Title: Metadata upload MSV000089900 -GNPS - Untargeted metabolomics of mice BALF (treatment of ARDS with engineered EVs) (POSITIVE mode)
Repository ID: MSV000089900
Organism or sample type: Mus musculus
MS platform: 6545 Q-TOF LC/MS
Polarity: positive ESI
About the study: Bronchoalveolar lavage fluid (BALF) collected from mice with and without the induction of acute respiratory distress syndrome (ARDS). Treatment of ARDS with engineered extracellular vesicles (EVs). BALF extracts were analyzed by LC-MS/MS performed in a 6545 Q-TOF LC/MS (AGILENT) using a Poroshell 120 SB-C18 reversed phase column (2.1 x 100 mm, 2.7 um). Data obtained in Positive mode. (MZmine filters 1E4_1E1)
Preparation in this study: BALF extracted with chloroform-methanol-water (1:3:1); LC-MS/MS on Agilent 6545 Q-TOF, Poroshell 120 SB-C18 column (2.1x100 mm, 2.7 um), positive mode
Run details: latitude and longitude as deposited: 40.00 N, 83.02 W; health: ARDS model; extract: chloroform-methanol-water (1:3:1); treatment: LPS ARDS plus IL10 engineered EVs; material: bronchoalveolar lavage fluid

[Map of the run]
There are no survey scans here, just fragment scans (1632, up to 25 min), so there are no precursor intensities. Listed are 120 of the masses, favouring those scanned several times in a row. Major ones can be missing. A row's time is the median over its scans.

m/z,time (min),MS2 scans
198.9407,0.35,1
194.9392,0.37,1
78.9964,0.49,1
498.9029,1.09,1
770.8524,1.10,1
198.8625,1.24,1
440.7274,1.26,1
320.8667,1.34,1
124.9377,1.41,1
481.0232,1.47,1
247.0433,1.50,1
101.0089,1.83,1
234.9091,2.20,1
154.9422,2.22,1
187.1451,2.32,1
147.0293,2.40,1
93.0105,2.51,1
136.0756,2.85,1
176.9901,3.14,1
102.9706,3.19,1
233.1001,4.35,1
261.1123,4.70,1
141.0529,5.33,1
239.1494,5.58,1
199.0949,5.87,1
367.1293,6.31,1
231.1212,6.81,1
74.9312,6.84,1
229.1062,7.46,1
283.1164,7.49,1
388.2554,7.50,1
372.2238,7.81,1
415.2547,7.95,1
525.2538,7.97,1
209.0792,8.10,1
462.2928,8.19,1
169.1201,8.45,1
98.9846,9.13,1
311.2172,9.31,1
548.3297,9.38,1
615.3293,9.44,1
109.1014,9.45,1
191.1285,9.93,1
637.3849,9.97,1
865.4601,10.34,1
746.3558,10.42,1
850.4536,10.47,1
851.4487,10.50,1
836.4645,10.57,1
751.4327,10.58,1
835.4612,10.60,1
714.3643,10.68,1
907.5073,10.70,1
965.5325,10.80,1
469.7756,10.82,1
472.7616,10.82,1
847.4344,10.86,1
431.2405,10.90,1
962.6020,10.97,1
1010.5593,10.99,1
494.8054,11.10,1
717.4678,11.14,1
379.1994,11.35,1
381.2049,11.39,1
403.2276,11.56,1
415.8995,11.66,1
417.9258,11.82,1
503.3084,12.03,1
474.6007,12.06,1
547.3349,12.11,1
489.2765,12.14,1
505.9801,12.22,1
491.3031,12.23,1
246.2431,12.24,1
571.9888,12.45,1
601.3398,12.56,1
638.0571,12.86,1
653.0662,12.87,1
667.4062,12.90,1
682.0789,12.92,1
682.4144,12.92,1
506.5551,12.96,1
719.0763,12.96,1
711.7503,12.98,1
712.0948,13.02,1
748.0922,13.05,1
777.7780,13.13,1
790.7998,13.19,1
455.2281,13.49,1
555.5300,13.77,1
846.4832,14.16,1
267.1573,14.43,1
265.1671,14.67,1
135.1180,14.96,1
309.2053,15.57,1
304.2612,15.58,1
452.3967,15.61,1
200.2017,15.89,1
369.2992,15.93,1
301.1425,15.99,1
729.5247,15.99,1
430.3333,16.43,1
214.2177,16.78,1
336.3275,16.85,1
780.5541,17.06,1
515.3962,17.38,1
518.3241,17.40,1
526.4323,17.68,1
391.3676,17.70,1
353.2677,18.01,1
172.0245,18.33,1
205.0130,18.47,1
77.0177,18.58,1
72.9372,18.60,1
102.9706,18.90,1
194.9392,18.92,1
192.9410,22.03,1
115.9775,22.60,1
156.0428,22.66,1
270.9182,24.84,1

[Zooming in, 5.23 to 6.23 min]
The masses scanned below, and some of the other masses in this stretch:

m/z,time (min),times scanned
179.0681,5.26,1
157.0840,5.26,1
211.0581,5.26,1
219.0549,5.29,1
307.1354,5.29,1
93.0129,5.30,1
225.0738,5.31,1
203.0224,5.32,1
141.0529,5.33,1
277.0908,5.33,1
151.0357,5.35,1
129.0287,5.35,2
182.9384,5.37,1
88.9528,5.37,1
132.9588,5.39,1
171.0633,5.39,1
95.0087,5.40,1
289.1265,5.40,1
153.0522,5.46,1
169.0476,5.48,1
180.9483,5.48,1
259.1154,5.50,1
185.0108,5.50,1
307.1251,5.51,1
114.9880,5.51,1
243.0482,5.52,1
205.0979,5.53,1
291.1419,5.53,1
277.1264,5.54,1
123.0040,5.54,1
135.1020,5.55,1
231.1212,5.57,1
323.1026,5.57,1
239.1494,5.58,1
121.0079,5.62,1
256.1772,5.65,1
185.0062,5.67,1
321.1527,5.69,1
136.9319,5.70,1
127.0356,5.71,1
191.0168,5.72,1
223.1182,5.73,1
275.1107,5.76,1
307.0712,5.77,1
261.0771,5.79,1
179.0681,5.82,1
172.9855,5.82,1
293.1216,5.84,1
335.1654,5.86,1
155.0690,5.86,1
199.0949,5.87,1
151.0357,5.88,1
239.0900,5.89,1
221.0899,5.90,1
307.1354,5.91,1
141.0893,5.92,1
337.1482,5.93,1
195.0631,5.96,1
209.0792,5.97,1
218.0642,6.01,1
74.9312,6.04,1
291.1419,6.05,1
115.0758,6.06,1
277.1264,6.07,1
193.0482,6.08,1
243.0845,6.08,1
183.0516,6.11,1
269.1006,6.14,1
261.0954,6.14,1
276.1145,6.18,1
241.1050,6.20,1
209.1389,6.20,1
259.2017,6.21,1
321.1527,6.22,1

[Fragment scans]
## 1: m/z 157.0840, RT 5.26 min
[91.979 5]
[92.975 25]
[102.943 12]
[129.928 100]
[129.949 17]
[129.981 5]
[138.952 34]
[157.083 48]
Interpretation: Best ion formula, uncertain: C6H14NaO3+. This ion alone may not settle the call. Some main peaks are unassigned, so the spectrum may be mixed.

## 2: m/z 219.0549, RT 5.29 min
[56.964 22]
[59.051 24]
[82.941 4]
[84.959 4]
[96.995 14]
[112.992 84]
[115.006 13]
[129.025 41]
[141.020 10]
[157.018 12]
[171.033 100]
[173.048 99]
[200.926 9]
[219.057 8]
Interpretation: Likely calcium adduct ion: CaC7H15O5+.

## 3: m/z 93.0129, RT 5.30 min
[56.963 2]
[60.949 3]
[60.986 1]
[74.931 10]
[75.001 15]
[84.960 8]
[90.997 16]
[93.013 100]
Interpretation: Best ion formula, uncertain: CH5N2OS+. This scan alone may not settle the call.

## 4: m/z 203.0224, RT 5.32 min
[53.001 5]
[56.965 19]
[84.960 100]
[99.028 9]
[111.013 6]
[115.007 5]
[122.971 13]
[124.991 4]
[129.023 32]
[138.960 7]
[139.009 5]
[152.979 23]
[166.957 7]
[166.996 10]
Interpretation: Reads as inorganic or metal-containing ion.

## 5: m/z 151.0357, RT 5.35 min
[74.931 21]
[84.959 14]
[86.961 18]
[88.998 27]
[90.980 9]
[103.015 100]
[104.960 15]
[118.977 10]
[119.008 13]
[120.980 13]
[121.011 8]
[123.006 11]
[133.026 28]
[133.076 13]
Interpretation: Tentative formulas, best first: C3H7N2O5+ 0.40. Precursor loses H2O to 133.026.

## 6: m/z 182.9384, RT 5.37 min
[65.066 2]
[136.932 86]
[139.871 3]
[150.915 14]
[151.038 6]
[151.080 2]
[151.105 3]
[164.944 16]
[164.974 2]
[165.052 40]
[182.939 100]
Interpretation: Best ion formula, uncertain: C5H2ClNaO2P+.

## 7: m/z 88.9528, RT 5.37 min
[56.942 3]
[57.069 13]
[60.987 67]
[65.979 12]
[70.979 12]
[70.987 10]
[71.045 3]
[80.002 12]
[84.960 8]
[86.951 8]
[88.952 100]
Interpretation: Reads as inorganic or metal-containing ion.

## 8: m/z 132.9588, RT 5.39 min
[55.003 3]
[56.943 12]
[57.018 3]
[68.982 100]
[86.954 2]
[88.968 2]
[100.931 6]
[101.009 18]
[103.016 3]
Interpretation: Reads as inorganic or metal-containing ion.

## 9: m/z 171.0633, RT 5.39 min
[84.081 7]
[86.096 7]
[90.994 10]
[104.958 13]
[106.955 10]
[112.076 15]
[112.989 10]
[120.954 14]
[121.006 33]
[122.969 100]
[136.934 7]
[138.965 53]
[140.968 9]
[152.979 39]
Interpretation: Reads as inorganic or metal-containing ion.

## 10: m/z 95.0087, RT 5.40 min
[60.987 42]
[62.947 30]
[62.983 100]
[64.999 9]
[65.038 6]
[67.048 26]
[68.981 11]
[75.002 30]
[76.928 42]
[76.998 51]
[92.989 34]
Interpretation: Precursor loses H2O to 76.998, HF to 75.002, CH4O to 62.983.

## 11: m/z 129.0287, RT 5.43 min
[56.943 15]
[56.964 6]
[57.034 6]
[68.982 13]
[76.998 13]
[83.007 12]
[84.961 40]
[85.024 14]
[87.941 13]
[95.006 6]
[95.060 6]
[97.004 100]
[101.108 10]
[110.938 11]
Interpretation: Reads as inorganic or metal-containing ion. This scan alone may not settle the call.

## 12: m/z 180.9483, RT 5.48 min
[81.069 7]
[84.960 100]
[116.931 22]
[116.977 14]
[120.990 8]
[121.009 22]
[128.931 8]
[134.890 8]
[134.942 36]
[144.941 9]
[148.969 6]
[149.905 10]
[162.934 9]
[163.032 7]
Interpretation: Reads as inorganic or metal-containing ion.

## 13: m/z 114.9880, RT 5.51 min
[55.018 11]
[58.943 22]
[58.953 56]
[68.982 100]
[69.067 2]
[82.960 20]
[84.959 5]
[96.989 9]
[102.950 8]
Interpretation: Reads as inorganic or metal-containing ion.

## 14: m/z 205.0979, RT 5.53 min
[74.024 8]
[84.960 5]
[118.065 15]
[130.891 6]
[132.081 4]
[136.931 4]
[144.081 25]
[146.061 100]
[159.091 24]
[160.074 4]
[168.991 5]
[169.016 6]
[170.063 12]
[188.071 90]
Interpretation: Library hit: Tryptophan; C11H12N2O2; [M+H]+; c12ccccc1c(CC(N)C(=O)O)c[nH]2. Could also be O=C(O)CNCc1c[nH]c2ccccc12.
Fragment ions:
74.024 = C2H4NO2+
118.065 = C8H8N+ loss of C3H5NO2
132.081 = C9H10N+ loss of C2H3NO2
144.081 = C10H10N+ loss of CH3NO2
146.061 = C9H8NO+ loss of C2H5NO
159.091 = C10H11N2+ loss of CH2O2
188.071 = C11H10NO2+ loss of NH3

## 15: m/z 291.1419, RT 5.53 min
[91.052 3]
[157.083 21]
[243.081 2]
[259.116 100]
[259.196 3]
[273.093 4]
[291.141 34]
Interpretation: Best ion formula, uncertain: C11H24NaO7+.
Fragment ions:
157.083 = C6H14NaO3+
259.116 = C10H20NaO6+ loss of CH4O
291.141 = precursor

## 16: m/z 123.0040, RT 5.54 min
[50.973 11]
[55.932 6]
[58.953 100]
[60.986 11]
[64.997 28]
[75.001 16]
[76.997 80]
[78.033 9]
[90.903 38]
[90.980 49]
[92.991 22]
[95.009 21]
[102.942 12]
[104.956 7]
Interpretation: Reads as inorganic or metal-containing ion. This scan alone may not settle the call.

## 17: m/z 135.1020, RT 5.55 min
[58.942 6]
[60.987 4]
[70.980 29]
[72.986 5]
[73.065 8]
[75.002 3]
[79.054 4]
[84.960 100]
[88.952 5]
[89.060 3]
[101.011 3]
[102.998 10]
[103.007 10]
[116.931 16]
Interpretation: Best ion formula, uncertain: C6H15O3+. Some main peaks are unassigned, so the spectrum may be mixed.

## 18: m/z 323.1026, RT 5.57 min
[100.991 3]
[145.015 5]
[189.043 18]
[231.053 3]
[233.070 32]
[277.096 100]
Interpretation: Reads as metal adduct ion.

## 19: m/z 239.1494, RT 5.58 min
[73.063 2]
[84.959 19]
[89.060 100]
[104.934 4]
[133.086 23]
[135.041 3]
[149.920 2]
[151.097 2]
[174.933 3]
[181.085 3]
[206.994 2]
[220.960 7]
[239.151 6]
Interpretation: Likely pentaethylene glycol, OCCOCCOCCOCCOCCO (C10H22O6, [M+H]+).
Possible structures for C10H22O6 [M+H]+ (probability):
pentaethylene glycol, OCCOCCOCCOCCOCCO 83%
not listed 17%
Fragment ions:
89.060 = C4H9O2+
133.086 = C6H13O3+
239.151 = precursor

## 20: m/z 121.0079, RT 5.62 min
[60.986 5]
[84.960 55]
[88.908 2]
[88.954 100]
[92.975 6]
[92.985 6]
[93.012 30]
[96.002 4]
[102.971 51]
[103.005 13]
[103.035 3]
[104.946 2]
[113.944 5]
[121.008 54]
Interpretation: Reads as inorganic or metal-containing ion.

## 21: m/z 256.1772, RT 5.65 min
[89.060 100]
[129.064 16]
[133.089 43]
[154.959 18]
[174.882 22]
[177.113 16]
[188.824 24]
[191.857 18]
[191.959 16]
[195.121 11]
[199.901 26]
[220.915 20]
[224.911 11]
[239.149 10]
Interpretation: Comes out with scan 19, and together they fit one molecule, C10H22O6, as [M+H]+ there and [M+NH4]+ here. The ion is then C10H26NO6+.

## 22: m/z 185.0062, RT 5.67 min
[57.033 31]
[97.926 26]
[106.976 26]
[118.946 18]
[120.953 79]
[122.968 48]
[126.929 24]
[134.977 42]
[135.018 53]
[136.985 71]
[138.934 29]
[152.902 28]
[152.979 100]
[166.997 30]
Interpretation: Reads as inorganic or metal-containing ion. This scan alone may not settle the call.

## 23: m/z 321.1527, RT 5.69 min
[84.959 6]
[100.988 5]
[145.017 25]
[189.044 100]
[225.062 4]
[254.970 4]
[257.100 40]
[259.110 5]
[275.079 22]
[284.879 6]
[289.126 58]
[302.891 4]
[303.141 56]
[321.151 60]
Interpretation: Precursor loses H2O to 303.141, CH4O to 289.126.

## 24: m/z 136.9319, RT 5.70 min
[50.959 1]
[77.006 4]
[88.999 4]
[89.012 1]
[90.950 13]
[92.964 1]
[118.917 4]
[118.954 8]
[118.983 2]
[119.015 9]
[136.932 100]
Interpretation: Reads as inorganic or metal-containing ion. This scan alone may not settle the call.

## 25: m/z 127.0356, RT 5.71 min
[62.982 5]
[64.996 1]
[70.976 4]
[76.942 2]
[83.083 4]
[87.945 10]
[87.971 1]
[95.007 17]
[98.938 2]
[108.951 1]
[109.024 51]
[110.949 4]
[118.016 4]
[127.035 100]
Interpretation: Likely magnesium adduct ion: MgC3H7N2O2+. This scan alone may not settle the call.

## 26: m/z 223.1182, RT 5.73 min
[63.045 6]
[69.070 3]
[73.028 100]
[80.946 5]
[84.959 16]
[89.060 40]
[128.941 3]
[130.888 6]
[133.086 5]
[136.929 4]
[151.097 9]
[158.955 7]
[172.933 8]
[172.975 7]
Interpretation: Ion C9H19O6+, likely [M+H]+ of C9H18O6; structure open. This scan alone may not settle the call.
Fragment ions:
63.045 = C2H7O2+
73.028 = C3H5O2+
89.060 = C4H9O2+
133.086 = C6H13O3+ loss of C3H6O3
151.097 = C6H15O4+ loss of C3H4O2

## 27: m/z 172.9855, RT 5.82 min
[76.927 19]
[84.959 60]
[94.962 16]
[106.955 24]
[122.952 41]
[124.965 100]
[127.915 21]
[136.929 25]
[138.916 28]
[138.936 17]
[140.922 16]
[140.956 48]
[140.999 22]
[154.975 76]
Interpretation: Reads as inorganic or metal-containing ion.

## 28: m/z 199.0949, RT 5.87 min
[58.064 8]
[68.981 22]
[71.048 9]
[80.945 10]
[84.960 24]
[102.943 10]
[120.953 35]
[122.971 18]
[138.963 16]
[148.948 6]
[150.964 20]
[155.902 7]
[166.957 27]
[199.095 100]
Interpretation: No annotation.

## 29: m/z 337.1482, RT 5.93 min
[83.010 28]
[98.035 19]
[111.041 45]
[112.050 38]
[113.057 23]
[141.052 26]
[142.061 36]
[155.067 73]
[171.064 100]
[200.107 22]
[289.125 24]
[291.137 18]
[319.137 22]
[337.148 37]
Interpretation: Tentative formulas, best first: C12H26NaO9+ 0.13. Precursor loses H2O to 319.137.

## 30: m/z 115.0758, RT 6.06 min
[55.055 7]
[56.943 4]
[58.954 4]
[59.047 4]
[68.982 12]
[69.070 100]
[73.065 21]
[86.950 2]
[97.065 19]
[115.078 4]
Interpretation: Ion C6H11O2+, likely [M+H]+ of C6H10O2; structure open.
Possible structures for C6H10O2 [M+H]+ (probability):
Caprolactone, O=C1CCCCCO1 38%
5-Hexanolide, CC1CCCC(=O)O1 7%
Gamma-Caprolactone, CCC1CCC(=O)O1 5%
not listed 50%
Fragment ions:
55.055 = C4H7+ loss of C2H4O2
69.070 = C5H9+ loss of CH2O2
73.065 = C4H9O+ loss of C2H2O
97.065 = C6H9O+ loss of H2O

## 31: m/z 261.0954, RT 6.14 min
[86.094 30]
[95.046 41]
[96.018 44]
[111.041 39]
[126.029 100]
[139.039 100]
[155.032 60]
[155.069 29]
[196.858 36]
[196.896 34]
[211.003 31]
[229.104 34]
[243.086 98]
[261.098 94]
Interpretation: Tentative formulas, best first: C9H18NaO7+ 0.60. The first would be C9H18O7 as [M+Na]+. If C9H18NaO7+: fragments: 243.086 C9H16NaO6+, 155.069 C6H12NaO3+, 155.032 C5H8NaO4+, 139.039 C7H7O3+, 111.041 C4H8NaO2+, 95.046 C4H8NaO+. Precursor loses H2O to 243.086.

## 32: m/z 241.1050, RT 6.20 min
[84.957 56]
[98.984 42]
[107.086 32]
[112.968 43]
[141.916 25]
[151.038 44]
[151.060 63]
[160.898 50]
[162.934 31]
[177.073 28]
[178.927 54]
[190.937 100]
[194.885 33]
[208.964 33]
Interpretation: No confident match or formula.

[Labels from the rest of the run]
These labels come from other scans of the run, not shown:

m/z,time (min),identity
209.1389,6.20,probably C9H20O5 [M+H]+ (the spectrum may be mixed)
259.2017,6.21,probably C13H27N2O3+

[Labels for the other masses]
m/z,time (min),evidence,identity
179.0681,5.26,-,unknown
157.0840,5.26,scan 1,tentatively C6H14NaO3+ (the spectrum may be mixed)
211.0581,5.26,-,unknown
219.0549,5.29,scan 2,probably a calcium adduct ion
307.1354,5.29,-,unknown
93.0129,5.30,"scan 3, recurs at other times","tentatively CH5N2OS+ (perhaps background, or a peak's tail)"
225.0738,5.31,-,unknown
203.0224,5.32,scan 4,probably an inorganic or metal-containing ion
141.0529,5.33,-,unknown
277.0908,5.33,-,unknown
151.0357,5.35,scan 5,unknown
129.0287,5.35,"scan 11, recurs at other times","probably an inorganic or metal-containing ion (perhaps background, or a peak's tail)"
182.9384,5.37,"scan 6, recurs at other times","tentatively C5H2ClNaO2P+ (perhaps background, or a peak's tail)"
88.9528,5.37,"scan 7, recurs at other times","probably an inorganic or metal-containing ion (perhaps background, or a peak's tail)"
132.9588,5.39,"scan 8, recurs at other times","probably an inorganic or metal-containing ion (perhaps background, or a peak's tail)"
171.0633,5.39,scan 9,probably an inorganic or metal-containing ion
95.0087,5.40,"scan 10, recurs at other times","unknown (perhaps background, or a peak's tail)"
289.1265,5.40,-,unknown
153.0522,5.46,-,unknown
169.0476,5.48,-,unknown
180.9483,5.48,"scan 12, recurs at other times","probably an inorganic or metal-containing ion (perhaps background, or a peak's tail)"
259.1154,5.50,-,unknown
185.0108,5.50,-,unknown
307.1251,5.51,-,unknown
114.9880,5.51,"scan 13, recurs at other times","probably an inorganic or metal-containing ion (perhaps background, or a peak's tail)"
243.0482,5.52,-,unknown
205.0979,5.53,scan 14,"putatively Tryptophan or an isomer, C11H12N2O2 [M+H]+"
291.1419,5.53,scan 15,tentatively C11H24NaO7+
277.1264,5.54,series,"likely an ethoxylated polymer, one of a series with steps of C2H4O"
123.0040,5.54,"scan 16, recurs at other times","probably an inorganic or metal-containing ion (perhaps background, or a peak's tail)"
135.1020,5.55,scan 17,tentatively C6H15O3+ (the spectrum may be mixed)
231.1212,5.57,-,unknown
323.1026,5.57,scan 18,probably a metal adduct ion
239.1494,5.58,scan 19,"likely pentaethylene glycol, C10H22O6 [M+H]+, usually a lab contaminant"
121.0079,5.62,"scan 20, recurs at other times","probably an inorganic or metal-containing ion (perhaps background, or a peak's tail)"
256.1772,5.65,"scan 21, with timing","probably [M+NH4]+ of the molecule that gives 239.1494 (likely pentaethylene glycol), usually a lab contaminant"
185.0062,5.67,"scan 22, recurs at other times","probably an inorganic or metal-containing ion (perhaps background, or a peak's tail)"
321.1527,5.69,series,"likely an ethoxylated polymer, one of a series with steps of C2H4O"
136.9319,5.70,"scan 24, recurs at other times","probably an inorganic or metal-containing ion (perhaps background, or a peak's tail)"
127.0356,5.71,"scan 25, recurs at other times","probably a magnesium adduct ion (perhaps background, or a peak's tail)"
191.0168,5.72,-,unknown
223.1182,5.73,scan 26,"probably C9H18O6 [M+H]+, in a PEG-type series, so probably a contaminant"
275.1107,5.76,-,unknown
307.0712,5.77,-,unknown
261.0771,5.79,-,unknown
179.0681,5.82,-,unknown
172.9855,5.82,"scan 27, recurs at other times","probably an inorganic or metal-containing ion (perhaps background, or a peak's tail)"
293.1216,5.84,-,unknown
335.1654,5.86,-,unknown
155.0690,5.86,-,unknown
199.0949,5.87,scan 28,unknown
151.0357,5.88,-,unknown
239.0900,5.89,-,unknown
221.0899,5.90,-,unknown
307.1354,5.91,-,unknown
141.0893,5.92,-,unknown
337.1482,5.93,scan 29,unknown
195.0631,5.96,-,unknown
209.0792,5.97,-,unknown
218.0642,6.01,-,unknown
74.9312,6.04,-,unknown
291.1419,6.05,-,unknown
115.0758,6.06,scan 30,probably C6H10O2 [M+H]+
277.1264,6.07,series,"likely an ethoxylated polymer, one of a series with steps of C2H4O"
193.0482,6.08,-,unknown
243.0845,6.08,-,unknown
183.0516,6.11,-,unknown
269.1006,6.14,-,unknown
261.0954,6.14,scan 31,unknown
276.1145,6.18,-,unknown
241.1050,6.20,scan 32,unknown
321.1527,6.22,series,"likely an ethoxylated polymer, one of a series with steps of C2H4O"

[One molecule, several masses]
- At 5.58 min, 2 masses probably come from one molecule, likely pentaethylene glycol (C10H22O6), usually a lab contaminant: 239.1494 [M+H]+ and 256.1772 [M+NH4]+.